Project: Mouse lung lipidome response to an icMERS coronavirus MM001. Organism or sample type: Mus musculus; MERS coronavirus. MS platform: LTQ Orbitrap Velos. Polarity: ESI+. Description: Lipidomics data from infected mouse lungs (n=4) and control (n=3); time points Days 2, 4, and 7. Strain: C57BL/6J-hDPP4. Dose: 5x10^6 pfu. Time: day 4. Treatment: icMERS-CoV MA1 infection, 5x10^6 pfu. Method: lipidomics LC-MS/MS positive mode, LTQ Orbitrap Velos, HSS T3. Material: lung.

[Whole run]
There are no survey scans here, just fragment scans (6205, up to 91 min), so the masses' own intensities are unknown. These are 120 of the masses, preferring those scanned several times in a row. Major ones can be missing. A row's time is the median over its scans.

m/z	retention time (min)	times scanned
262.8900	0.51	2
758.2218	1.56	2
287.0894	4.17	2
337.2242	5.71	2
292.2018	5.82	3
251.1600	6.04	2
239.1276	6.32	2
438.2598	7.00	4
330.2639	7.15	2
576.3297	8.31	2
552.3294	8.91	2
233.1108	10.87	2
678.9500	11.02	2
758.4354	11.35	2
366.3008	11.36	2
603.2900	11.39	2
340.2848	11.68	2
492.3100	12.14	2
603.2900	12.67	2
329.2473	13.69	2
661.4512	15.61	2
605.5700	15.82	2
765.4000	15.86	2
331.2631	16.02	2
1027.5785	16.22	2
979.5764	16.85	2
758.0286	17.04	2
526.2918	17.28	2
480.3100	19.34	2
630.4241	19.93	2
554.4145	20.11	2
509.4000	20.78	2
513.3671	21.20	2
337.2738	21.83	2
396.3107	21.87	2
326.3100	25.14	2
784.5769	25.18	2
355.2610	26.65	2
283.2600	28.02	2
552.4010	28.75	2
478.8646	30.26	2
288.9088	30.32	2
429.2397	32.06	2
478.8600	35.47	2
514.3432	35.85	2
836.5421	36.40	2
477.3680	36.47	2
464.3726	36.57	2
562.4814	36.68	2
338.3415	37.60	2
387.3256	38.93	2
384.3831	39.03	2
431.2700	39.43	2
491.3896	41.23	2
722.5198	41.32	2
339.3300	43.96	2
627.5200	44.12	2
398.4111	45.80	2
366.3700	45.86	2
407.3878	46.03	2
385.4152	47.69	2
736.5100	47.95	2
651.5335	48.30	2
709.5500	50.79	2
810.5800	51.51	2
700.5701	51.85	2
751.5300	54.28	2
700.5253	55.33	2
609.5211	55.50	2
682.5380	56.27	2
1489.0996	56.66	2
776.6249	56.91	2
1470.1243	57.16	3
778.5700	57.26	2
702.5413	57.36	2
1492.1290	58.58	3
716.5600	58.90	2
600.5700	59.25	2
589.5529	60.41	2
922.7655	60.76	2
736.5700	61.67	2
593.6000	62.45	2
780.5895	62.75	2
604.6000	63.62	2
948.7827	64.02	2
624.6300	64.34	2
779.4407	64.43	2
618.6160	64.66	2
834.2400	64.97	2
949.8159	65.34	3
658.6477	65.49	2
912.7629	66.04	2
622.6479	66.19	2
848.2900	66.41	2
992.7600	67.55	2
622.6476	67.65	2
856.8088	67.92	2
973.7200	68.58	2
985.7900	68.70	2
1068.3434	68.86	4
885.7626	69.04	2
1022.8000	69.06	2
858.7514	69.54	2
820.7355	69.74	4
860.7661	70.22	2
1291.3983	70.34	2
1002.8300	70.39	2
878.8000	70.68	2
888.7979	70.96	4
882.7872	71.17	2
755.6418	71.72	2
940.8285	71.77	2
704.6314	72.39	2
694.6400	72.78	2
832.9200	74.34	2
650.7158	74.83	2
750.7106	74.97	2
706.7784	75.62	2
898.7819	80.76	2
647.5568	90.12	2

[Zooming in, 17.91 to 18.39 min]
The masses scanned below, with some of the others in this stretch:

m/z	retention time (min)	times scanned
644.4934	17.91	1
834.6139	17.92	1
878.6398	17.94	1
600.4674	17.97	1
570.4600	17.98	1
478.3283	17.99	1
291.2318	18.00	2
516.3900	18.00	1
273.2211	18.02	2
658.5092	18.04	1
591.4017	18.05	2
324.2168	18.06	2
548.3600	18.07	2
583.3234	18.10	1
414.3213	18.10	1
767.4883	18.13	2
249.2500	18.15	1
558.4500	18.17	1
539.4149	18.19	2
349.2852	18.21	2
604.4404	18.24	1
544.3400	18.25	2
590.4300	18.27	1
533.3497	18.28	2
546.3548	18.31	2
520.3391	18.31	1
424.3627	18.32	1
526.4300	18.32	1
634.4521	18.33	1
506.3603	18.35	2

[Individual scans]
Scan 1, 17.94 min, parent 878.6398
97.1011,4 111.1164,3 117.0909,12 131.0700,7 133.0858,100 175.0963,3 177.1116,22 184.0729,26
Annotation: Tentatively CCCCCCCCCCCCCOCCOCCOCCOCCOCCOCCOCCOCCOCCOCCOCCOCCOCCOCCOCCO or a related isomer (C43H88O16, [M+NH4]+). Estimated probability 0.50. Likely class: Organooxygen compounds.
Structure candidates for C43H88O16 [M+NH4]+, most likely first:
- CCCCCCCCCCCCCOCCOCCOCCOCCOCCOCCOCCOCCOCCOCCOCCOCCOCCOCCOCCO 12%
- CC(C)CCCCCCCCCCOCCOCCOCCOCCOCCOCCOCCOCCOCCOCCOCCOCCOCCOCCOCCO 12%
- none of these 76%
Fragment ions:
- m/z 117.0909 C6H13O2+
- m/z 131.0700 C6H11O3+
- m/z 133.0858 C6H13O3+
- m/z 177.1116 C8H17O4+

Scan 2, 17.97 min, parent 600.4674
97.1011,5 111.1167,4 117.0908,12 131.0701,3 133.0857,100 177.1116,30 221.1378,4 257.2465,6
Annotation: Polidocanol, CCCCCCCCCCCCOCCOCCOCCOCCOCCOCCOCCOCCOCCO or a close isomer (C30H62O10, [M+NH4]+). Estimated probability 0.98. Likely class: Organooxygen compounds.
Structure candidates for C30H62O10 [M+NH4]+, most likely first:
- Polidocanol, CCCCCCCCCCCCOCCOCCOCCOCCOCCOCCOCCOCCOCCO 45%
- none of these 55%
Fragment ions:
- m/z 97.1011 C7H13+
- m/z 117.0908 C6H13O2+
- m/z 133.0857 C6H13O3+
- m/z 177.1116 C8H17O4+
- m/z 221.1378 C10H21O5+
- m/z 257.2465 C16H33O2+

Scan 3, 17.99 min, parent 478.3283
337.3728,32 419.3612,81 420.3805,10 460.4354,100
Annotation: Tentative composition C24H49NO6P+.

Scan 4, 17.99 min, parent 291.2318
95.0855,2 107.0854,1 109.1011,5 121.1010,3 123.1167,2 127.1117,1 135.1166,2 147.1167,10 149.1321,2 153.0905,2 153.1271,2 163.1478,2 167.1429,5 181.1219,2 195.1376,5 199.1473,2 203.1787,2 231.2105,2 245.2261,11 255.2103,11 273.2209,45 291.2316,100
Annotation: Ion formula C19H31O2+; adduct and structure open. Estimated probability 1.00.
Fragment ions:
- m/z 95.0855 C7H11+
- m/z 109.1011 C8H13+
- m/z 121.1010 C9H13+
- m/z 147.1167 C11H15+
- m/z 149.1321 C11H17+
- m/z 163.1478 C12H19+
- m/z 167.1429 C11H19O+
- m/z 181.1219 C11H17O2+
- m/z 195.1376 C12H19O2+ (loss of C7H12)
- m/z 245.2261 C18H29+ (loss of CH2O2)
- m/z 255.2103 C19H27+ (loss of 2 H2O)
- m/z 273.2209 C19H29O+ (loss of H2O)
- m/z 291.2316 C19H31O2+ precursor

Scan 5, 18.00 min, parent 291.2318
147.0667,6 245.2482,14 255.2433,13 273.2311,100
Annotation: Ion formula C19H31O2+; adduct and structure open. This scan alone may not settle the call. Some main peaks are unassigned, so the spectrum may be mixed.

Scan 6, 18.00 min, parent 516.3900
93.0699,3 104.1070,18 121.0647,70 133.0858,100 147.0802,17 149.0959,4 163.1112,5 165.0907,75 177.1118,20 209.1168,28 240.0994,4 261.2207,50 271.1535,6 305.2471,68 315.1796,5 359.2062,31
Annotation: C28H54NO7+; most likely C28H50O7 as [M+NH4]+. No structure assigned. Estimated probability 0.96.
Fragment ions:
- m/z 121.0647 C8H9O+
- m/z 147.0802 C10H11O+
- m/z 163.1112 C11H15O+
- m/z 165.0907 C10H13O2+
- m/z 209.1168 C12H17O3+
- m/z 261.2207 C18H29O+
- m/z 271.1535 C14H23O5+
- m/z 315.1796 C16H27O6+
- m/z 359.2062 C18H31O7+

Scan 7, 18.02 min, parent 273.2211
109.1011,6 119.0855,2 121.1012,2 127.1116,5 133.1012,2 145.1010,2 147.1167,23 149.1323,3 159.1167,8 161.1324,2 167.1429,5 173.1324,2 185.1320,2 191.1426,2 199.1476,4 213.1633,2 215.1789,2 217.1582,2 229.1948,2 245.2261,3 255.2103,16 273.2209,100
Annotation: Ion formula C19H29O+; adduct and structure open. Estimated probability 1.00.
Fragment ions:
- m/z 109.1011 C8H13+
- m/z 119.0855 C9H11+
- m/z 121.1012 C9H13+
- m/z 127.1116 C8H15O+
- m/z 133.1012 C10H13+
- m/z 145.1010 C11H13+
- m/z 147.1167 C11H15+
- m/z 149.1323 C11H17+
- m/z 159.1167 C12H15+
- m/z 161.1324 C12H17+
- m/z 167.1429 C11H19O+
- m/z 173.1324 C13H17+
- m/z 185.1320 C14H17+ (loss of C5H12O)
- m/z 191.1426 C13H19O+ (loss of C6H10)
- m/z 199.1476 C15H19+ (loss of C4H10O)
- m/z 213.1633 C16H21+ (loss of C3H8O)
- m/z 215.1789 C16H23+ (loss of C3H6O)
- m/z 217.1582 C15H21O+ (loss of C4H8)
- m/z 229.1948 C17H25+ (loss of C2H4O)
- m/z 245.2261 C18H29+ (loss of CO)
- m/z 255.2103 C19H27+ (loss of H2O)
- m/z 273.2209 C19H29O+ precursor

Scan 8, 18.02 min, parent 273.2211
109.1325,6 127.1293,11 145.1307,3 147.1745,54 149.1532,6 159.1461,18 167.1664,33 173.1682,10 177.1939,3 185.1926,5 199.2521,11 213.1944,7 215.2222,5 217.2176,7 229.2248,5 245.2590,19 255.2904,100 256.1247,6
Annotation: Ion formula C19H29O+; adduct and structure open. This scan alone may not settle the call. Some main peaks are unassigned, so the spectrum may be mixed.

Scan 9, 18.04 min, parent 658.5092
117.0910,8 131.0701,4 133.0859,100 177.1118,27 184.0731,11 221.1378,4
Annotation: C33H72NO11+; most likely C33H68O11 as [M+NH4]+. No structure assigned. Estimated probability 0.96. Likely class: Organooxygen compounds.
Structure candidates for C33H68O11 [M+NH4]+, most likely first:
- CC(C)CCCCCCCCCCOCCOCCOCCOCCOCCOCCOCCOCCOCCOCCO 24%
- C13-Alcohol-10-ethoxylate, CCCCCCCCCCCCCOCCOCCOCCOCCOCCOCCOCCOCCOCCOCCO 20%
- none of these 56%
Fragment ions:
- m/z 117.0910 C6H13O2+
- m/z 131.0701 C6H11O3+
- m/z 133.0859 C6H13O3+
- m/z 177.1118 C8H17O4+
- m/z 221.1378 C10H21O5+

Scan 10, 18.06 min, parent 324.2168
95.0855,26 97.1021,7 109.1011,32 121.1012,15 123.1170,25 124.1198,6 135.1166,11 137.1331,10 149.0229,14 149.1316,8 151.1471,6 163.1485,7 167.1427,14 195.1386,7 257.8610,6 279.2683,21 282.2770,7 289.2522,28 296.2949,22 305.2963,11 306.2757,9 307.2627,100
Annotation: Tentative composition C18H30NO4+.

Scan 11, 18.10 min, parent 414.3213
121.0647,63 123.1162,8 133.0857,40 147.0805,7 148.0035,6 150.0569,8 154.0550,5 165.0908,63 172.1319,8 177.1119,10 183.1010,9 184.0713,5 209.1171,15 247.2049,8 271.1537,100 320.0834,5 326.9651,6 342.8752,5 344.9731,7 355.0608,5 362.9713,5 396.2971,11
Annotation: C23H44NO5+; most likely C23H40O5 as [M+NH4]+. No structure assigned. Estimated probability 0.97.
Structure candidates for C23H40O5 [M+NH4]+, most likely first:
- CCCCCCC(C)(C)c1ccc(OCCOCCOCCOCCO)cc1 12%
- none of these 88%
Fragment ions:
- m/z 121.0647 C8H9O+
- m/z 123.1162 C9H15+
- m/z 147.0805 C10H11O+
- m/z 165.0908 C10H13O2+
- m/z 172.1319 C9H18NO2+
- m/z 183.1010 C10H15O3+
- m/z 209.1171 C12H17O3+
- m/z 271.1537 C14H23O5+

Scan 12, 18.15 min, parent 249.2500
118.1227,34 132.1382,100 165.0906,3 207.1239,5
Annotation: Unassigned.

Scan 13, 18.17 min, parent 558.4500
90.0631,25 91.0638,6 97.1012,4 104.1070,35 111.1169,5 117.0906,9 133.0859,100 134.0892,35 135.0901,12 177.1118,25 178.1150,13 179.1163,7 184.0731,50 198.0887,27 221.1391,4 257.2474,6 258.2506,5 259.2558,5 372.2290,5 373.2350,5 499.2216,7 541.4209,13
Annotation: Fragments with one fitting formula: 111.1169 C8H15+, 104.1070 C5H14NO+.

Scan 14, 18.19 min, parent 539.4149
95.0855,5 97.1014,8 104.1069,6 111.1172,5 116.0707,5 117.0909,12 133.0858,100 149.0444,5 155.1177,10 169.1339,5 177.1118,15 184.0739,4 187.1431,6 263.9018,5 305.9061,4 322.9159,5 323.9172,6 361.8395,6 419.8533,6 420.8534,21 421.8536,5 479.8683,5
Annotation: C28H59O9+; most likely C28H58O9 as [M+H]+. No structure assigned. Estimated probability 0.88.
Structure candidates for C28H58O9 [M+H]+, most likely first:
- Octaethylene glycol monododecyl ether, CCCCCCCCCCCCOCCOCCOCCOCCOCCOCCOCCOCCO 46%
- CCCCCCOCCOCCOCCOCCOCCOCCOCCOCCOCCCCCC 7%
- CCCCCCCCCCCC(O)OCCOCCOCCOCCOCCOCCOCCOCC 5%
- CCCCCCCCCCCCC(O)COCCOCCOCCOCCOCCOCCOCCO 5%
- none of these 37%
Fragment ions:
- m/z 95.0855 C7H11+
- m/z 97.1014 C7H13+
- m/z 111.1172 C8H15+
- m/z 117.0909 C6H13O2+
- m/z 133.0858 C6H13O3+
- m/z 149.0444 C5H9O5+
- m/z 177.1118 C8H17O4+

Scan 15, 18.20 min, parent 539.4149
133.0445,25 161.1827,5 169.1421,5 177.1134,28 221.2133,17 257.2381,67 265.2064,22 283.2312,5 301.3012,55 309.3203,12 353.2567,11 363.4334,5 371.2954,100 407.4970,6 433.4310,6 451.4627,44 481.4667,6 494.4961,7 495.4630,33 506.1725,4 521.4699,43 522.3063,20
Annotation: Tentative composition C28H59O9+. This scan alone may not settle the call. Some main peaks are unassigned, so the spectrum may be mixed.

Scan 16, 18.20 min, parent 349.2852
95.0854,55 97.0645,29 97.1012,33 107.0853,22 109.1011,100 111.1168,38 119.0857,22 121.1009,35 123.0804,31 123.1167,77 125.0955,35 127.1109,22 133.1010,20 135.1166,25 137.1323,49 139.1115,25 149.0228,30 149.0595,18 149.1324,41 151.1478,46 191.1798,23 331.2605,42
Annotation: Fragments with one fitting formula: 151.1478 C11H19+, 149.1324 C11H17+, 137.1323 C10H17+, 135.1166 C10H15+, 133.1010 C10H13+, 123.1167 C9H15+, 121.1009 C9H13+, 119.0857 C9H11+, 111.1168 C8H15+, 109.1011 C8H13+, 107.0853 C8H11+, 97.1012 C7H13+, 95.0854 C7H11+. Candidate ion formulas, none certain: C21H37N2O2+ 0.13.

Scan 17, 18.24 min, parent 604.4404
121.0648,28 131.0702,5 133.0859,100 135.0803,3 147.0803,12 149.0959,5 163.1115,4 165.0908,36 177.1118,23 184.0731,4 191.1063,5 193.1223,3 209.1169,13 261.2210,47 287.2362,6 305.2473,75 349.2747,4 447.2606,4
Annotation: C32H62NO9+; most likely C32H58O9 as [M+NH4]+. No structure assigned. Estimated probability 0.93.
Structure candidates for C32H58O9 [M+NH4]+, most likely first:
- CCCCCCCCCCc1ccc(OCCOCCOCCOCCOCCOCCOCCOCCO)cc1 (in silico) 7%
- CCCCCCCC(C)(C)c1ccc(OCCOCCOCCOCCOCCOCCOCCOCCO)cc1 (in silico) 4%
- none of these 89%
Fragment ions:
- m/z 121.0648 C8H9O+
- m/z 131.0702 C6H11O3+
- m/z 147.0803 C10H11O+
- m/z 149.0959 C10H13O+
- m/z 163.1115 C11H15O+
- m/z 165.0908 C10H13O2+
- m/z 191.1063 C12H15O2+
- m/z 209.1169 C12H17O3+
- m/z 261.2210 C18H29O+
- m/z 287.2362 C20H31O+
- m/z 305.2473 C20H33O2+
- m/z 447.2606 C22H39O9+

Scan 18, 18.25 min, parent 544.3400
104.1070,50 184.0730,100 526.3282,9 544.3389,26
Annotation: [M+H]+ of LPC 20:4, C28H50NO7P (rule-based lipid annotation).
Fragment ions:
- m/z 104.1070 C5H14NO+
- m/z 184.0730 C5H15NO4P+
- m/z 526.3282 C28H49NO6P+ (loss of H2O)
- m/z 544.3389 C28H51NO7P+ precursor

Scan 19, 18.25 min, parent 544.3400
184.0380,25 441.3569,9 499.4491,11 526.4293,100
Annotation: Ion formula C28H51NO7P+; adduct and structure open. This scan alone may not settle the call. Some main peaks are unassigned, so the spectrum may be mixed.

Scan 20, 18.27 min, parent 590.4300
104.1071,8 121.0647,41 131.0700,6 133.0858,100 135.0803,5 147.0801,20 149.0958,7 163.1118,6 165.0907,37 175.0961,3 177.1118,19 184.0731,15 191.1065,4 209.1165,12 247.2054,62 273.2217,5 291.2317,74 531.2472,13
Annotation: Tentatively CCCCCCCCCc1ccc(OCCOCCOCCOCCOCCOCCOCCOCCO)cc1 or a related isomer (C31H56O9, [M+NH4]+). Estimated probability 0.52. Likely class: Phenol ethers.
Structure candidates for C31H56O9 [M+NH4]+, most likely first:
- CCCCCCCCCc1ccc(OCCOCCOCCOCCOCCOCCOCCOCCO)cc1 23%
- CCCCCCC(C)(C)c1ccc(OCCOCCOCCOCCOCCOCCOCCOCCO)cc1 8%
- CCCCC(CCCC)c1ccc(OCCOCCOCCOCCOCCOCCOCCOCCO)cc1 4%
- CCC(C)CCC(CC)c1ccc(OCCOCCOCCOCCOCCOCCOCCOCCO)cc1 4%
- none of these 61%
Fragment ions:
- m/z 121.0647 C8H9O+
- m/z 131.0700 C6H11O3+
- m/z 135.0803 C9H11O+
- m/z 147.0801 C10H11O+
- m/z 149.0958 C10H13O+
- m/z 163.1118 C11H15O+
- m/z 165.0907 C10H13O2+
- m/z 209.1165 C12H17O3+
- m/z 247.2054 C17H27O+
- m/z 273.2217 C19H29O+
- m/z 291.2317 C19H31O2+

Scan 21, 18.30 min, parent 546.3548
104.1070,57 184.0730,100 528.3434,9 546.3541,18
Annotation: Lipid: LPC 20:3 (C28H52NO7P, [M+H]+).
Fragment ions:
- m/z 104.1070 C5H14NO+
- m/z 184.0730 C5H15NO4P+
- m/z 528.3434 C28H51NO6P+ (loss of H2O)
- m/z 546.3541 C28H53NO7P+ precursor

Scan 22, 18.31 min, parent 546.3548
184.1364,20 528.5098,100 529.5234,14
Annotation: Ion formula C28H53NO7P+; adduct and structure open. This scan alone may not settle the call. Some main peaks are unassigned, so the spectrum may be mixed.

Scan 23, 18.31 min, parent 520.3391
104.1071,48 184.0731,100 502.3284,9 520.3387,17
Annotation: Fragments are those of a lysophosphatidylcholine. Mass fits LPC 18:2, C26H50NO7P, as [M+H]+.
Fragment ions:
- m/z 104.1071 C5H14NO+
- m/z 184.0731 C5H15NO4P+
- m/z 502.3284 C26H49NO6P+ (loss of H2O)
- m/z 520.3387 C26H51NO7P+ precursor

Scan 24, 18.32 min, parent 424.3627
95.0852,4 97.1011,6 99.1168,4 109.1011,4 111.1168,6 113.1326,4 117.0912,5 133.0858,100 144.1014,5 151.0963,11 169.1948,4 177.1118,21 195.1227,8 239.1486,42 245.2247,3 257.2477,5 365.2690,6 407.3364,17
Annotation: Laureth-5, CCCCCCCCCCCCOCCOCCOCCOCCOCCO or a close isomer (C22H46O6, [M+NH4]+). Estimated probability 0.91. Likely class: Organooxygen compounds.
Structure candidates for C22H46O6 [M+NH4]+, most likely first:
- Laureth-5, CCCCCCCCCCCCOCCOCCOCCOCCOCCO 38%
- none of these 62%
Fragment ions:
- m/z 95.0852 C7H11+
- m/z 97.1011 C7H13+
- m/z 109.1011 C8H13+
- m/z 111.1168 C8H15+
- m/z 113.1326 C8H17+
- m/z 117.0912 C6H13O2+
- m/z 151.0963 C6H15O4+
- m/z 169.1948 C12H25+
- m/z 195.1227 C8H19O5+
- m/z 239.1486 C10H23O6+
- m/z 407.3364 C22H47O6+ (loss of NH3)

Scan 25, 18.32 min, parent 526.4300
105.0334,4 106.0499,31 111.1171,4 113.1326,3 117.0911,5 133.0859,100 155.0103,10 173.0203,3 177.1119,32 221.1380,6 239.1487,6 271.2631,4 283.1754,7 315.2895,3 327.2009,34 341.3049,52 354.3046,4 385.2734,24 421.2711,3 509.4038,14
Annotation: Tentative composition C27H60NO8+. Estimated probability 0.56.
Fragment ions:
- m/z 117.0911 C6H13O2+
- m/z 239.1487 C10H23O6+
- m/z 283.1754 C12H27O7+
- m/z 327.2009 C14H31O8+
- m/z 509.4038 C27H57O8+ (loss of NH3)

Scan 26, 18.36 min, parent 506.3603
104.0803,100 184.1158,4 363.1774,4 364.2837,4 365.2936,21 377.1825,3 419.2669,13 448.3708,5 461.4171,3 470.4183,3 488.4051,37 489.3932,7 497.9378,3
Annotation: Ion formula C26H53NO6P+; adduct and structure open. This scan alone may not settle the call. Some main peaks are unassigned, so the spectrum may be mixed.

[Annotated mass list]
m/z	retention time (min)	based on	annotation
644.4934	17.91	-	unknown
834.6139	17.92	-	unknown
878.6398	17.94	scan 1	tentatively CCCCCCCCCCCCCOCCOCCOCCOCCOCCOCCOCCOCCOCCOCCOCCOCCOCCOCCOCCO or an isomer, C43H88O16 [M+NH4]+, usually a lab contaminant
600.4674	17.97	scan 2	Polidocanol or an isomer, C30H62O10 [M+NH4]+, usually a lab contaminant
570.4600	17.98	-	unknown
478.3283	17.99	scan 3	tentatively C24H49NO6P+
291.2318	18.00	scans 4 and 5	C19H31O2+
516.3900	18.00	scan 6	probably C28H50O7 [M+NH4]+
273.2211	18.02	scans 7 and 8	C19H29O+
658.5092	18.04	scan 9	probably C33H68O11 [M+NH4]+
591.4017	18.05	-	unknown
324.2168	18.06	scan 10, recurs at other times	tentatively C18H30NO4+ (perhaps background, or a peak's tail)
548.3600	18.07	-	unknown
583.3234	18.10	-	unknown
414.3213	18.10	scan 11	probably C23H40O5 [M+NH4]+
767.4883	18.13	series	likely an ethoxylated polymer, one of a series with steps of C2H4O
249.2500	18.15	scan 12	unknown
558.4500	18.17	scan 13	unknown
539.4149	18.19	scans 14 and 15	probably C28H58O9 [M+H]+
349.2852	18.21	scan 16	unknown
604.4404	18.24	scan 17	probably C32H58O9 [M+NH4]+
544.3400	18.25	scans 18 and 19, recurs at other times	LPC 20:4, C28H50NO7P [M+H]+ (perhaps background, or a peak's tail)
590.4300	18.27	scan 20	tentatively CCCCCCCCCc1ccc(OCCOCCOCCOCCOCCOCCOCCOCCO)cc1 or an isomer, C31H56O9 [M+NH4]+, usually a lab contaminant
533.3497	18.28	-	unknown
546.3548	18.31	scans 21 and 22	LPC 20:3, C28H52NO7P [M+H]+
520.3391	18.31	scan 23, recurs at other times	LPC 18:2, C26H50NO7P [M+H]+ (perhaps background, or a peak's tail)
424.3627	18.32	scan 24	Laureth-5 or an isomer, C22H46O6 [M+NH4]+, usually a lab contaminant
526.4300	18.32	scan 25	tentatively C27H60NO8+
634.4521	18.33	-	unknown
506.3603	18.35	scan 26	probably C26H53NO6P+ (the spectrum may be mixed)